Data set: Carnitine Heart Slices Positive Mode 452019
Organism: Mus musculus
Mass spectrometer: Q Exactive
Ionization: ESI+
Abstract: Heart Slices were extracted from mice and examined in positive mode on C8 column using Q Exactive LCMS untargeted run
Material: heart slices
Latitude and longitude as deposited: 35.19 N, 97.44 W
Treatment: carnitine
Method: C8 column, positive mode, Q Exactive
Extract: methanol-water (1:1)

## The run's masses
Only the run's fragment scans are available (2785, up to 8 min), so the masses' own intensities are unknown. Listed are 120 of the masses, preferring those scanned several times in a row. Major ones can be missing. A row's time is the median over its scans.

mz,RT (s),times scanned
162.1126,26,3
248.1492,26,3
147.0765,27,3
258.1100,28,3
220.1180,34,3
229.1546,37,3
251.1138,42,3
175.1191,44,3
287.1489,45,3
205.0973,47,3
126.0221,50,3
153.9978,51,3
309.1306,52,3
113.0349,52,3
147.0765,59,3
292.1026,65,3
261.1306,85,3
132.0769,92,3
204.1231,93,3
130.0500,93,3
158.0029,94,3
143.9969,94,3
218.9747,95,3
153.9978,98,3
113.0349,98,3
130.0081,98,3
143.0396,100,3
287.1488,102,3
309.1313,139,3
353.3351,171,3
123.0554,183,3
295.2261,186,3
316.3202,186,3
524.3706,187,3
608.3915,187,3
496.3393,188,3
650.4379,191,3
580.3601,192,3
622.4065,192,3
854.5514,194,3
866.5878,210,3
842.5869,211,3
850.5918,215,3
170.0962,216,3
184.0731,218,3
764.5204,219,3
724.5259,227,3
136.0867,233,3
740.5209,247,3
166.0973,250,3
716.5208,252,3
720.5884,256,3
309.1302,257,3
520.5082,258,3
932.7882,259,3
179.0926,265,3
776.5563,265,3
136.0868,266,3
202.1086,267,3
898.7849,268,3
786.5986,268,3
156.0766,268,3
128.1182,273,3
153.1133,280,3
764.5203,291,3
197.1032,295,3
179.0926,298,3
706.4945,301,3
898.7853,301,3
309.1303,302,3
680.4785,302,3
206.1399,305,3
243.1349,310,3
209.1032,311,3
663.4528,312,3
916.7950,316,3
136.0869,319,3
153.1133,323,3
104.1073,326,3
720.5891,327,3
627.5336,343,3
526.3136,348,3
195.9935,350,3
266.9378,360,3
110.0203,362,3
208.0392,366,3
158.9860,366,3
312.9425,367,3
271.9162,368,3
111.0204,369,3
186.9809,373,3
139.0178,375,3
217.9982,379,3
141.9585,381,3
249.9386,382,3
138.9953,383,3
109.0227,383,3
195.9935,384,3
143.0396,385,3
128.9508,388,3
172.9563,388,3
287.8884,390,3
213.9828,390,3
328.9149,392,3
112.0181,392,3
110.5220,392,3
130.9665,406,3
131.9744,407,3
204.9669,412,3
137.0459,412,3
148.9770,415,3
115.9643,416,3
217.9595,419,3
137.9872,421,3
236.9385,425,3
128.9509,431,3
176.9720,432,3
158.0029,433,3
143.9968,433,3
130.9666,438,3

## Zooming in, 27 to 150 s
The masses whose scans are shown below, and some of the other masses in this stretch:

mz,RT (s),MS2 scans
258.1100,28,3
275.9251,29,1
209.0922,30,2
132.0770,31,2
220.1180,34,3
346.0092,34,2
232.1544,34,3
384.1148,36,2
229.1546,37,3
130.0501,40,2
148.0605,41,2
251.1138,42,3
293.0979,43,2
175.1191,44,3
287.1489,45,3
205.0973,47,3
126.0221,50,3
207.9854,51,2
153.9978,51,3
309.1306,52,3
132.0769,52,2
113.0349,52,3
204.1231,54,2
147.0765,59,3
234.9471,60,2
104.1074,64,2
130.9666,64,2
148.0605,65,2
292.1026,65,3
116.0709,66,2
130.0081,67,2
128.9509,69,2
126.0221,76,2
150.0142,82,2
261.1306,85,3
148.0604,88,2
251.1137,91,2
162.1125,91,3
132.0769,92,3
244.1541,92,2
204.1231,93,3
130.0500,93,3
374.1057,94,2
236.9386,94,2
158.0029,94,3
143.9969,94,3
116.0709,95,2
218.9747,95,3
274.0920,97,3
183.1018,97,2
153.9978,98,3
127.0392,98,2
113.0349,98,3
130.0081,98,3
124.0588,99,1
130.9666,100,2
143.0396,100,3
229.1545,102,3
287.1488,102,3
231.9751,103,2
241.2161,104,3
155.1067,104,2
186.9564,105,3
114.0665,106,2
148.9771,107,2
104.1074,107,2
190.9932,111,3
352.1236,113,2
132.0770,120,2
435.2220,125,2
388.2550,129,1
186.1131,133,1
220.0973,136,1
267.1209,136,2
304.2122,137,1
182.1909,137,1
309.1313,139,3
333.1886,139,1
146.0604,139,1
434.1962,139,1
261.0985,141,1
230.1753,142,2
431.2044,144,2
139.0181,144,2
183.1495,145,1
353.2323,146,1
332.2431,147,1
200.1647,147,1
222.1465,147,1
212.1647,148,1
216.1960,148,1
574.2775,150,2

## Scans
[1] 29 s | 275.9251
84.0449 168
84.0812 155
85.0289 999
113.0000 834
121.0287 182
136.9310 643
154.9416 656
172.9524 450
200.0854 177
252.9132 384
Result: Unassigned.

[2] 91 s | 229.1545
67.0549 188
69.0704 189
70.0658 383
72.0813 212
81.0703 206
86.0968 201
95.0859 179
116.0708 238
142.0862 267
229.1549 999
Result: Tentative composition C11H21N2O3+. Confidence 0.72. Likely class: Carboxylic acids and derivatives.
Assigned peaks:
  67.0549: C5H7+
  69.0704: C5H9+
  70.0658: C4H8N+
  72.0813: C4H10N+
  81.0703: C6H9+
  86.0968: C5H12N+
  95.0859: C7H11+
  116.0708: C5H10NO2+
  142.0862: C7H12NO2+
  229.1549: precursor

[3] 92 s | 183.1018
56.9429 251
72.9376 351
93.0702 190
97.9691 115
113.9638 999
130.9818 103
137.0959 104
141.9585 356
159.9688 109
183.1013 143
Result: Tentative composition C10H15O3+. The call may need more than this one scan. Much of the strong signal is not assigned to this ion.

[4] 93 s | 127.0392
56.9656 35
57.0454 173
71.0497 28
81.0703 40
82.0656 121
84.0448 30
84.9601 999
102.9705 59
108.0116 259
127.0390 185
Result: Tentative composition C6H7O3+. The call may need more than this one scan. Much of the strong signal is not assigned to this ion.

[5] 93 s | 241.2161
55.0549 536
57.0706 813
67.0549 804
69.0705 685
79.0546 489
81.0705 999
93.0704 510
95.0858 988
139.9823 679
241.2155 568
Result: A weak lead: FA 15:1, C15H28O2, [M+H]+. Confidence 0.56.
Assigned peaks:
  55.0549: C4H7+
  57.0706: C4H9+
  67.0549: C5H7+
  69.0705: C5H9+
  79.0546: C6H7+
  81.0705: C6H9+
  93.0704: C7H9+
  95.0858: C7H11+
  241.2155: precursor

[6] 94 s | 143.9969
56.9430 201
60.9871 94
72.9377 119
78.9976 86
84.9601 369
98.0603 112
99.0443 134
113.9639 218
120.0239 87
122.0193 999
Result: Likely inorganic or metal-containing ion. A better scan would help confirm this. Confidence 0.78.

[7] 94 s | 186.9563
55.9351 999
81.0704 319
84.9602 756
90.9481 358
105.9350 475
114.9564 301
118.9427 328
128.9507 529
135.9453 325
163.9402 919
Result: Likely inorganic or metal-containing ion. Confidence 0.80.

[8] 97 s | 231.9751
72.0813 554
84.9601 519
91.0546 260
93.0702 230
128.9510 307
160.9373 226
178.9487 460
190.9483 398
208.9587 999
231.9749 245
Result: Likely inorganic or metal-containing ion. A better scan would help confirm this. Confidence 0.78.

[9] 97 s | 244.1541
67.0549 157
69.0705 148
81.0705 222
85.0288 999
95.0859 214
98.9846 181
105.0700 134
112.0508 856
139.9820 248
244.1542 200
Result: Tentative composition C12H22NO4+. Confidence 0.69.
Assigned peaks:
  67.0549: C5H7+
  69.0705: C5H9+
  81.0705: C6H9+
  85.0288: C4H5O2+
  95.0859: C7H11+
  105.0700: C8H9+
  244.1542: precursor

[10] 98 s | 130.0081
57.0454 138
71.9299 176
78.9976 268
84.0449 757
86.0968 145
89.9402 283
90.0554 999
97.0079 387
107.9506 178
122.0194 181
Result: No confident match or formula.

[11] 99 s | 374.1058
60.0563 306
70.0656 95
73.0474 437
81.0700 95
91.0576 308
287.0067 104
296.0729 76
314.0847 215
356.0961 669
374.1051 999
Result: Tentative composition C13H21NNaO10+. A better scan would help confirm this. Confidence 0.73.
Chance of each structure for C13H21NO10 [M+Na]+:
  N-Acetyl-9-O-acetylneuraminic acid, CC(=O)NC1C(O)CC(O)(C(=O)O)OC1C(O)C(O)COC(C)=O, p=21%
  7-O-Acetyl-N-acetylneuraminic acid, CC(=O)NC1C(O)CC(O)(C(=O)O)OC1C(OC(C)=O)C(O)CO, p=6%
  CC(=O)NC1C(O)CC(O)(C(=O)O)OC1C(O)C(CO)OC(C)=O, p=5%
  CC(=O)NC1C(OC(C)=O)CC(O)(C(=O)O)OC1C(O)C(O)CO, p=3%
  CC(=O)NC(C(O)CC(=O)C(=O)O)C(O)C(O)C(CO)OC(C)=O, p=3%
  something else, p=62%
Assigned peaks:
  70.0656: C4H8N+
  81.0700: C6H9+
  314.0847: C11H17NNaO8+
  356.0961: C13H19NNaO9+
  374.1051: precursor

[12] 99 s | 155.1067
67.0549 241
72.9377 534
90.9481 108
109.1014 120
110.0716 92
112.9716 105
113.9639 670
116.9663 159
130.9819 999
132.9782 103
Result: Tentative composition C9H15O2+. A better scan would help confirm this. Much of the strong signal is not assigned to this ion.

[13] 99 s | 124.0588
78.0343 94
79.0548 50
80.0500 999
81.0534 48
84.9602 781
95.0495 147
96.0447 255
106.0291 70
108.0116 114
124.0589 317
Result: Unknown.

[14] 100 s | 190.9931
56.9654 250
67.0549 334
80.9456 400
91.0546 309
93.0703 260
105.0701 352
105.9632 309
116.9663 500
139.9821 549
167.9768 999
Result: Likely inorganic or metal-containing ion. A better scan would help confirm this. Confidence 0.78.

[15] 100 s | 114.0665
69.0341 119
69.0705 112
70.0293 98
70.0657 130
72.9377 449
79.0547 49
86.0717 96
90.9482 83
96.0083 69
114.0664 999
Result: Tentative composition C4H8N3O+. A better scan would help confirm this.

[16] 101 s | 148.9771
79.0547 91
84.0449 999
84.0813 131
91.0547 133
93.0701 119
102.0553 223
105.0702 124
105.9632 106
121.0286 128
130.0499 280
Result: No confident match or formula.

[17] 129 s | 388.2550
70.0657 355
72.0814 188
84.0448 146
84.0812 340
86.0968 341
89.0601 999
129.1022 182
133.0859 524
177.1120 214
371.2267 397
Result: Composition C16H38NO9+; not identified further. Confidence 0.99. Likely class: Organooxygen compounds.
Assigned peaks:
  89.0601: C4H9O2+
  133.0859: C6H13O3+
  177.1120: C8H17O4+

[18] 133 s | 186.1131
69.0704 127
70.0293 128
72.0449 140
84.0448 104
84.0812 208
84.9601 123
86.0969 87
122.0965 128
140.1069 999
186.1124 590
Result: Composition C9H16NO3+; not identified further. Confidence 1.00.
Assigned peaks:
  69.0704: C5H9+
  70.0293: C3H4NO+
  72.0449: C3H6NO+
  84.0448: C4H6NO+
  84.0812: C5H10N+
  86.0969: C5H12N+
  122.0965: C8H12N+
  140.1069: C8H14NO+
  186.1124: precursor

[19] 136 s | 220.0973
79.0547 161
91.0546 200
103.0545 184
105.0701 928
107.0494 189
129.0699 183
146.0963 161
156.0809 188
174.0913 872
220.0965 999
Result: Composition C12H14NO3+; not identified further. Confidence 0.99. Likely class: Carboxylic acids and derivatives.
Assigned peaks:
  79.0547: C6H7+
  91.0546: C7H7+
  103.0545: C8H7+
  105.0701: C8H9+
  107.0494: C7H7O+
  129.0699: C10H9+
  146.0963: C10H12N+
  156.0809: C11H10N+
  174.0913: C11H12NO+
  220.0965: precursor

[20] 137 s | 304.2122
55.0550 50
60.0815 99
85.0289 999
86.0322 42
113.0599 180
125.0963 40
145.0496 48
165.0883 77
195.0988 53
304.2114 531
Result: Fragments are those of a acylcarnitine. Mass fits CAR 8:0;O, C15H29NO5, as [M+H]+.
Assigned peaks:
  55.0550: C4H7+
  60.0815: C3H10N+
  85.0289: C4H5O2+
  113.0599: C6H9O2+
  145.0496: C6H9O4+
  304.2114: precursor

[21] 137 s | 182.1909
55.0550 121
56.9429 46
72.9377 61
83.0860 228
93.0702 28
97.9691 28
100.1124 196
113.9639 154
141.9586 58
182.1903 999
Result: Composition C12H24N+; not identified further. Confidence 1.00. Likely class: Organonitrogen compounds.
Assigned peaks:
  55.0550: C4H7+
  83.0860: C6H11+
  93.0702: C7H9+
  100.1124: C6H14N+
  182.1903: precursor

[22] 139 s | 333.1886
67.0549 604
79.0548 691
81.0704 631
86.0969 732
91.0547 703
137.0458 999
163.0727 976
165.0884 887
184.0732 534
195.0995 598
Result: Fragments with one fitting formula: 91.0547 C7H7+, 86.0969 C5H12N+, 81.0704 C6H9+, 79.0548 C6H7+, 67.0549 C5H7+. Possible markers: 91.0547 (benzyl or tropylium).

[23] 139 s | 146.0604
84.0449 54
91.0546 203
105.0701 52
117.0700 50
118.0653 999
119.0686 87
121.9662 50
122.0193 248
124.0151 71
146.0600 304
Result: Composition C9H8NO+; not identified further. Confidence 1.00. Likely class: Indoles and derivatives.
Assigned peaks:
  91.0546: C7H7+
  118.0653: C8H8N+
  146.0600: precursor

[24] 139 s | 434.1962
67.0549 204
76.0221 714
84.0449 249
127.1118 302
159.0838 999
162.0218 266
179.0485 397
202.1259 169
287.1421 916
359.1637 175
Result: Ion C18H32N3O7S+, likely [M+H]+ of C18H31N3O7S; structure open. Confidence 0.96. Likely class: Carboxylic acids and derivatives.
Chance of each structure for C18H31N3O7S [M+H]+:
  CCCCCC(=O)CCSCC(NC(=O)CCC(N)C(=O)O)C(=O)NCC(=O)O (in silico), p=21%
  something else, p=79%
Assigned peaks:
  67.0549: C5H7+
  76.0221: C2H6NS+
  84.0449: C4H6NO+
  127.1118: C8H15O+
  159.0838: C8H15OS+
  179.0485: C5H11N2O3S+
  202.1259: C10H20NOS+
  287.1421: C13H23N2O3S+
  359.1637: C16H27N2O5S+

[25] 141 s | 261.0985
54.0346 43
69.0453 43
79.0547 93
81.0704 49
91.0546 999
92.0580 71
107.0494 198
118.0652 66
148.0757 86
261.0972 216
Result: [M+H]+ of C12H12N4O3. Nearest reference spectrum Benznidazole, O=C(Cn1ccnc1[N+](=O)[O-])NCc1ccccc1; the fit is partial, so an isomer is as likely.
Assigned peaks:
  54.0346: C3H4N+
  69.0453: C3H5N2+
  79.0547: C6H7+
  91.0546: C7H7+
  107.0494: C7H7O+
  118.0652: C8H8N+
  148.0757: C9H10NO+
  261.0972: precursor

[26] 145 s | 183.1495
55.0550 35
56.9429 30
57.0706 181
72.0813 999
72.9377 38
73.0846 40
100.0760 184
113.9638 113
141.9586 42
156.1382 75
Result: Composition C10H19N2O+; not identified further. Confidence 1.00.
Assigned peaks:
  57.0706: C4H9+
  72.0813: C4H10N+
  100.0760: C5H10NO+
  156.1382: C9H18NO+

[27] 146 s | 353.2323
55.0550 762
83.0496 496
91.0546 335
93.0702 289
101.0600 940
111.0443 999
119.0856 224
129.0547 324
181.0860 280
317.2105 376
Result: Composition C20H33O5+; not identified further. Confidence 1.00.
Assigned peaks:
  55.0550: C4H7+
  83.0496: C5H7O+
  91.0546: C7H7+
  93.0702: C7H9+
  101.0600: C5H9O2+
  111.0443: C6H7O2+
  119.0856: C9H11+
  129.0547: C6H9O3+
  181.0860: C10H13O3+
  317.2105: C20H29O3+

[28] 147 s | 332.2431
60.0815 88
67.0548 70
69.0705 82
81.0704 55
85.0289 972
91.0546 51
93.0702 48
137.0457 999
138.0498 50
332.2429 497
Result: Lipid: CAR 10:0;O (C17H33NO5, [M+H]+). The places of the oxygens and of any double bond are not determined.
Assigned peaks:
  60.0815: C3H10N+
  67.0548: C5H7+
  69.0705: C5H9+
  81.0704: C6H9+
  85.0289: C4H5O2+
  91.0546: C7H7+
  93.0702: C7H9+
  137.0457: C4H9O5+
  332.2429: precursor

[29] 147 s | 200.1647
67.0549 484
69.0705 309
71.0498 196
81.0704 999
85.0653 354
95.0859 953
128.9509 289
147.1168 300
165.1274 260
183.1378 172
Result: Composition C11H22NO2+; not identified further. Confidence 0.96.
Assigned peaks:
  67.0549: C5H7+
  69.0705: C5H9+
  71.0498: C4H7O+
  81.0704: C6H9+
  85.0653: C5H9O+
  95.0859: C7H11+
  147.1168: C11H15+
  165.1274: C11H17O+
  183.1378: C11H19O2+

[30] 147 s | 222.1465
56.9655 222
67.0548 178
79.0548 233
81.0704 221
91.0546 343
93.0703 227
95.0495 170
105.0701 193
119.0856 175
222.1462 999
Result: Composition C11H21NNaO2+; not identified further. Another ion of the same compound would help confirm this. Confidence 0.94.
Assigned peaks:
  67.0548: C5H7+
  79.0548: C6H7+
  81.0704: C6H9+
  91.0546: C7H7+
  93.0703: C7H9+
  95.0495: C6H7O+
  105.0701: C8H9+
  119.0856: C9H11+
  222.1462: precursor

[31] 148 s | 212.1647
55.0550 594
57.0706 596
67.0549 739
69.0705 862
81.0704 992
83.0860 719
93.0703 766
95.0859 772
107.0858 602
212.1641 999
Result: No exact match. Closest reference: Dodecanedioic acid, O=C(O)CCCCCCCCCCC(=O)O ([M+H-H2O]+ 213.1485), shifted by -0.9840 (+HN -O). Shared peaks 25, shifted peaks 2. Ion formula C12H22NO2+. The link is tentative.
Assigned peaks:
  55.0550: C4H7+
  57.0706: C4H9+
  67.0549: C5H7+
  69.0705: C5H9+
  81.0704: C6H9+
  83.0860: C6H11+
  93.0703: C7H9+
  95.0859: C7H11+
  107.0858: C8H11+
  212.1641: precursor

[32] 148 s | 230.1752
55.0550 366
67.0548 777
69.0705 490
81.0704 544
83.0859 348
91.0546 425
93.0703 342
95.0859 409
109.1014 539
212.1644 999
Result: Composition C12H24NO3+; not identified further. Confidence 0.99.
Assigned peaks:
  55.0550: C4H7+
  67.0548: C5H7+
  69.0705: C5H9+
  81.0704: C6H9+
  83.0859: C6H11+
  91.0546: C7H7+
  93.0703: C7H9+
  95.0859: C7H11+
  109.1014: C8H13+
  212.1644: C12H22NO2+

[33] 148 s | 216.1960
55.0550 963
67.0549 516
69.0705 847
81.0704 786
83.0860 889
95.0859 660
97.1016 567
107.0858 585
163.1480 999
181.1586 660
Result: Composition C12H26NO2+; not identified further. Confidence 1.00.
Assigned peaks:
  55.0550: C4H7+
  67.0549: C5H7+
  69.0705: C5H9+
  81.0704: C6H9+
  83.0860: C6H11+
  95.0859: C7H11+
  97.1016: C7H13+
  107.0858: C8H11+
  163.1480: C12H19+
  181.1586: C12H21O+

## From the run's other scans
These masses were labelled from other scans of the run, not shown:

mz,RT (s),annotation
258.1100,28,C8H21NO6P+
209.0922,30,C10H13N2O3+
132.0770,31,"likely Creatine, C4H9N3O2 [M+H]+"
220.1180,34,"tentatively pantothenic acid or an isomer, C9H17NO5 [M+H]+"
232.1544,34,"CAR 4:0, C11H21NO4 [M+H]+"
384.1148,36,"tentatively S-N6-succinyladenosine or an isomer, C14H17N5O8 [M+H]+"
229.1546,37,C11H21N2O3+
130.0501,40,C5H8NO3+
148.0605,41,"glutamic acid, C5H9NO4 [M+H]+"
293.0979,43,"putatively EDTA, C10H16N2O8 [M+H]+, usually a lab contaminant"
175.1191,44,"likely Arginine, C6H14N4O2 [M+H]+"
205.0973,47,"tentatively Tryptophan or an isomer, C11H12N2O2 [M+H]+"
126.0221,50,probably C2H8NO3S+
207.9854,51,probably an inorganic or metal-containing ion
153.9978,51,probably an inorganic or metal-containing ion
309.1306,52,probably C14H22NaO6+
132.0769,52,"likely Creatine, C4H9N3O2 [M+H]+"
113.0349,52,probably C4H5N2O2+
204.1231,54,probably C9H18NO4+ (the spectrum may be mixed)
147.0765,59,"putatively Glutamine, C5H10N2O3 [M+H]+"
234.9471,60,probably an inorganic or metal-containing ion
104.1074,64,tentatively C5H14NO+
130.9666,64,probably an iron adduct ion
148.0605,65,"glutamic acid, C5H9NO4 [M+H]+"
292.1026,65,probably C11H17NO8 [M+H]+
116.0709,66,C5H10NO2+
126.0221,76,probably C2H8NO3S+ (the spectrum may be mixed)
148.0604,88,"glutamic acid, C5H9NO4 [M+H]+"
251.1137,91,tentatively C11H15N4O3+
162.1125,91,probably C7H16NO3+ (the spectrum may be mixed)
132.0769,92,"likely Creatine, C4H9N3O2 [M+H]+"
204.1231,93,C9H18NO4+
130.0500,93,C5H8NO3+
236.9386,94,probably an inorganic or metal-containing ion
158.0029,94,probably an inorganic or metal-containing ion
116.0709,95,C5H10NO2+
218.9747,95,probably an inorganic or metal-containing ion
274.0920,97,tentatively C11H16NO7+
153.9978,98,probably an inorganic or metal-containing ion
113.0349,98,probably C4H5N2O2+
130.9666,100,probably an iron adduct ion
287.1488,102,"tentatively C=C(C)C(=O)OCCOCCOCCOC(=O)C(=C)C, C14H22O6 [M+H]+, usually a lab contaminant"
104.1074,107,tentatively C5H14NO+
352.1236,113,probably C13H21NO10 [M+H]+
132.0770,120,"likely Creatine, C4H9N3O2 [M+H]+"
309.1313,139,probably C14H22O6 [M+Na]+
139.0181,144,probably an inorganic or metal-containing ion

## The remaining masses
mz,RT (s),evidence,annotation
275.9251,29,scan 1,unknown
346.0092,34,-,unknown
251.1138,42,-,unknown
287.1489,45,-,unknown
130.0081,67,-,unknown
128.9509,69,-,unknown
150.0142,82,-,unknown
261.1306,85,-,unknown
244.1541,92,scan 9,tentatively C12H22NO4+
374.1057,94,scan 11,tentatively C13H21NNaO10+
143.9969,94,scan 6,probably an inorganic or metal-containing ion
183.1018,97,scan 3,tentatively C10H15O3+ (the spectrum may be mixed)
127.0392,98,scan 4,tentatively C6H7O3+ (the spectrum may be mixed)
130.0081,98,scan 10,unknown
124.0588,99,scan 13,unknown
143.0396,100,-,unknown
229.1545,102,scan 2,tentatively C11H21N2O3+
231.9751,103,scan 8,probably an inorganic or metal-containing ion
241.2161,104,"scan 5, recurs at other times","tentatively FA 15:1, C15H28O2 [M+H]+ (perhaps background, or a peak's tail)"
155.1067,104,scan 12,tentatively C9H15O2+ (the spectrum may be mixed)
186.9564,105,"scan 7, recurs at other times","probably an inorganic or metal-containing ion (perhaps background, or a peak's tail)"
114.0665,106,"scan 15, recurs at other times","tentatively C4H8N3O+ (perhaps background, or a peak's tail)"
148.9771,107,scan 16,unknown
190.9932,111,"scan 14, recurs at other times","probably an inorganic or metal-containing ion (perhaps background, or a peak's tail)"
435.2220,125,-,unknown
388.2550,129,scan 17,C16H38NO9+
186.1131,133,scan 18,C9H16NO3+
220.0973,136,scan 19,C12H14NO3+
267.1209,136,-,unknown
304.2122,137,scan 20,"CAR 8:0;O, C15H29NO5 [M+H]+"
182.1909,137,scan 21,C12H24N+
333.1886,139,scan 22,unknown
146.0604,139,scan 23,C9H8NO+
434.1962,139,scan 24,probably C18H31N3O7S [M+H]+
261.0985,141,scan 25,"tentatively Benznidazole or an isomer, C12H12N4O3 [M+H]+"
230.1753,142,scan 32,C12H24NO3+
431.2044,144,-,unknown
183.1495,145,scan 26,C10H19N2O+
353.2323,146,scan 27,C20H33O5+
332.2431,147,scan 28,"CAR 10:0;O, C17H33NO5 [M+H]+"
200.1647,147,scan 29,C11H22NO2+
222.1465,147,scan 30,probably C11H21NNaO2+
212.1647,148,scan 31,C12H22NO2+
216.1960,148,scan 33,C12H26NO2+
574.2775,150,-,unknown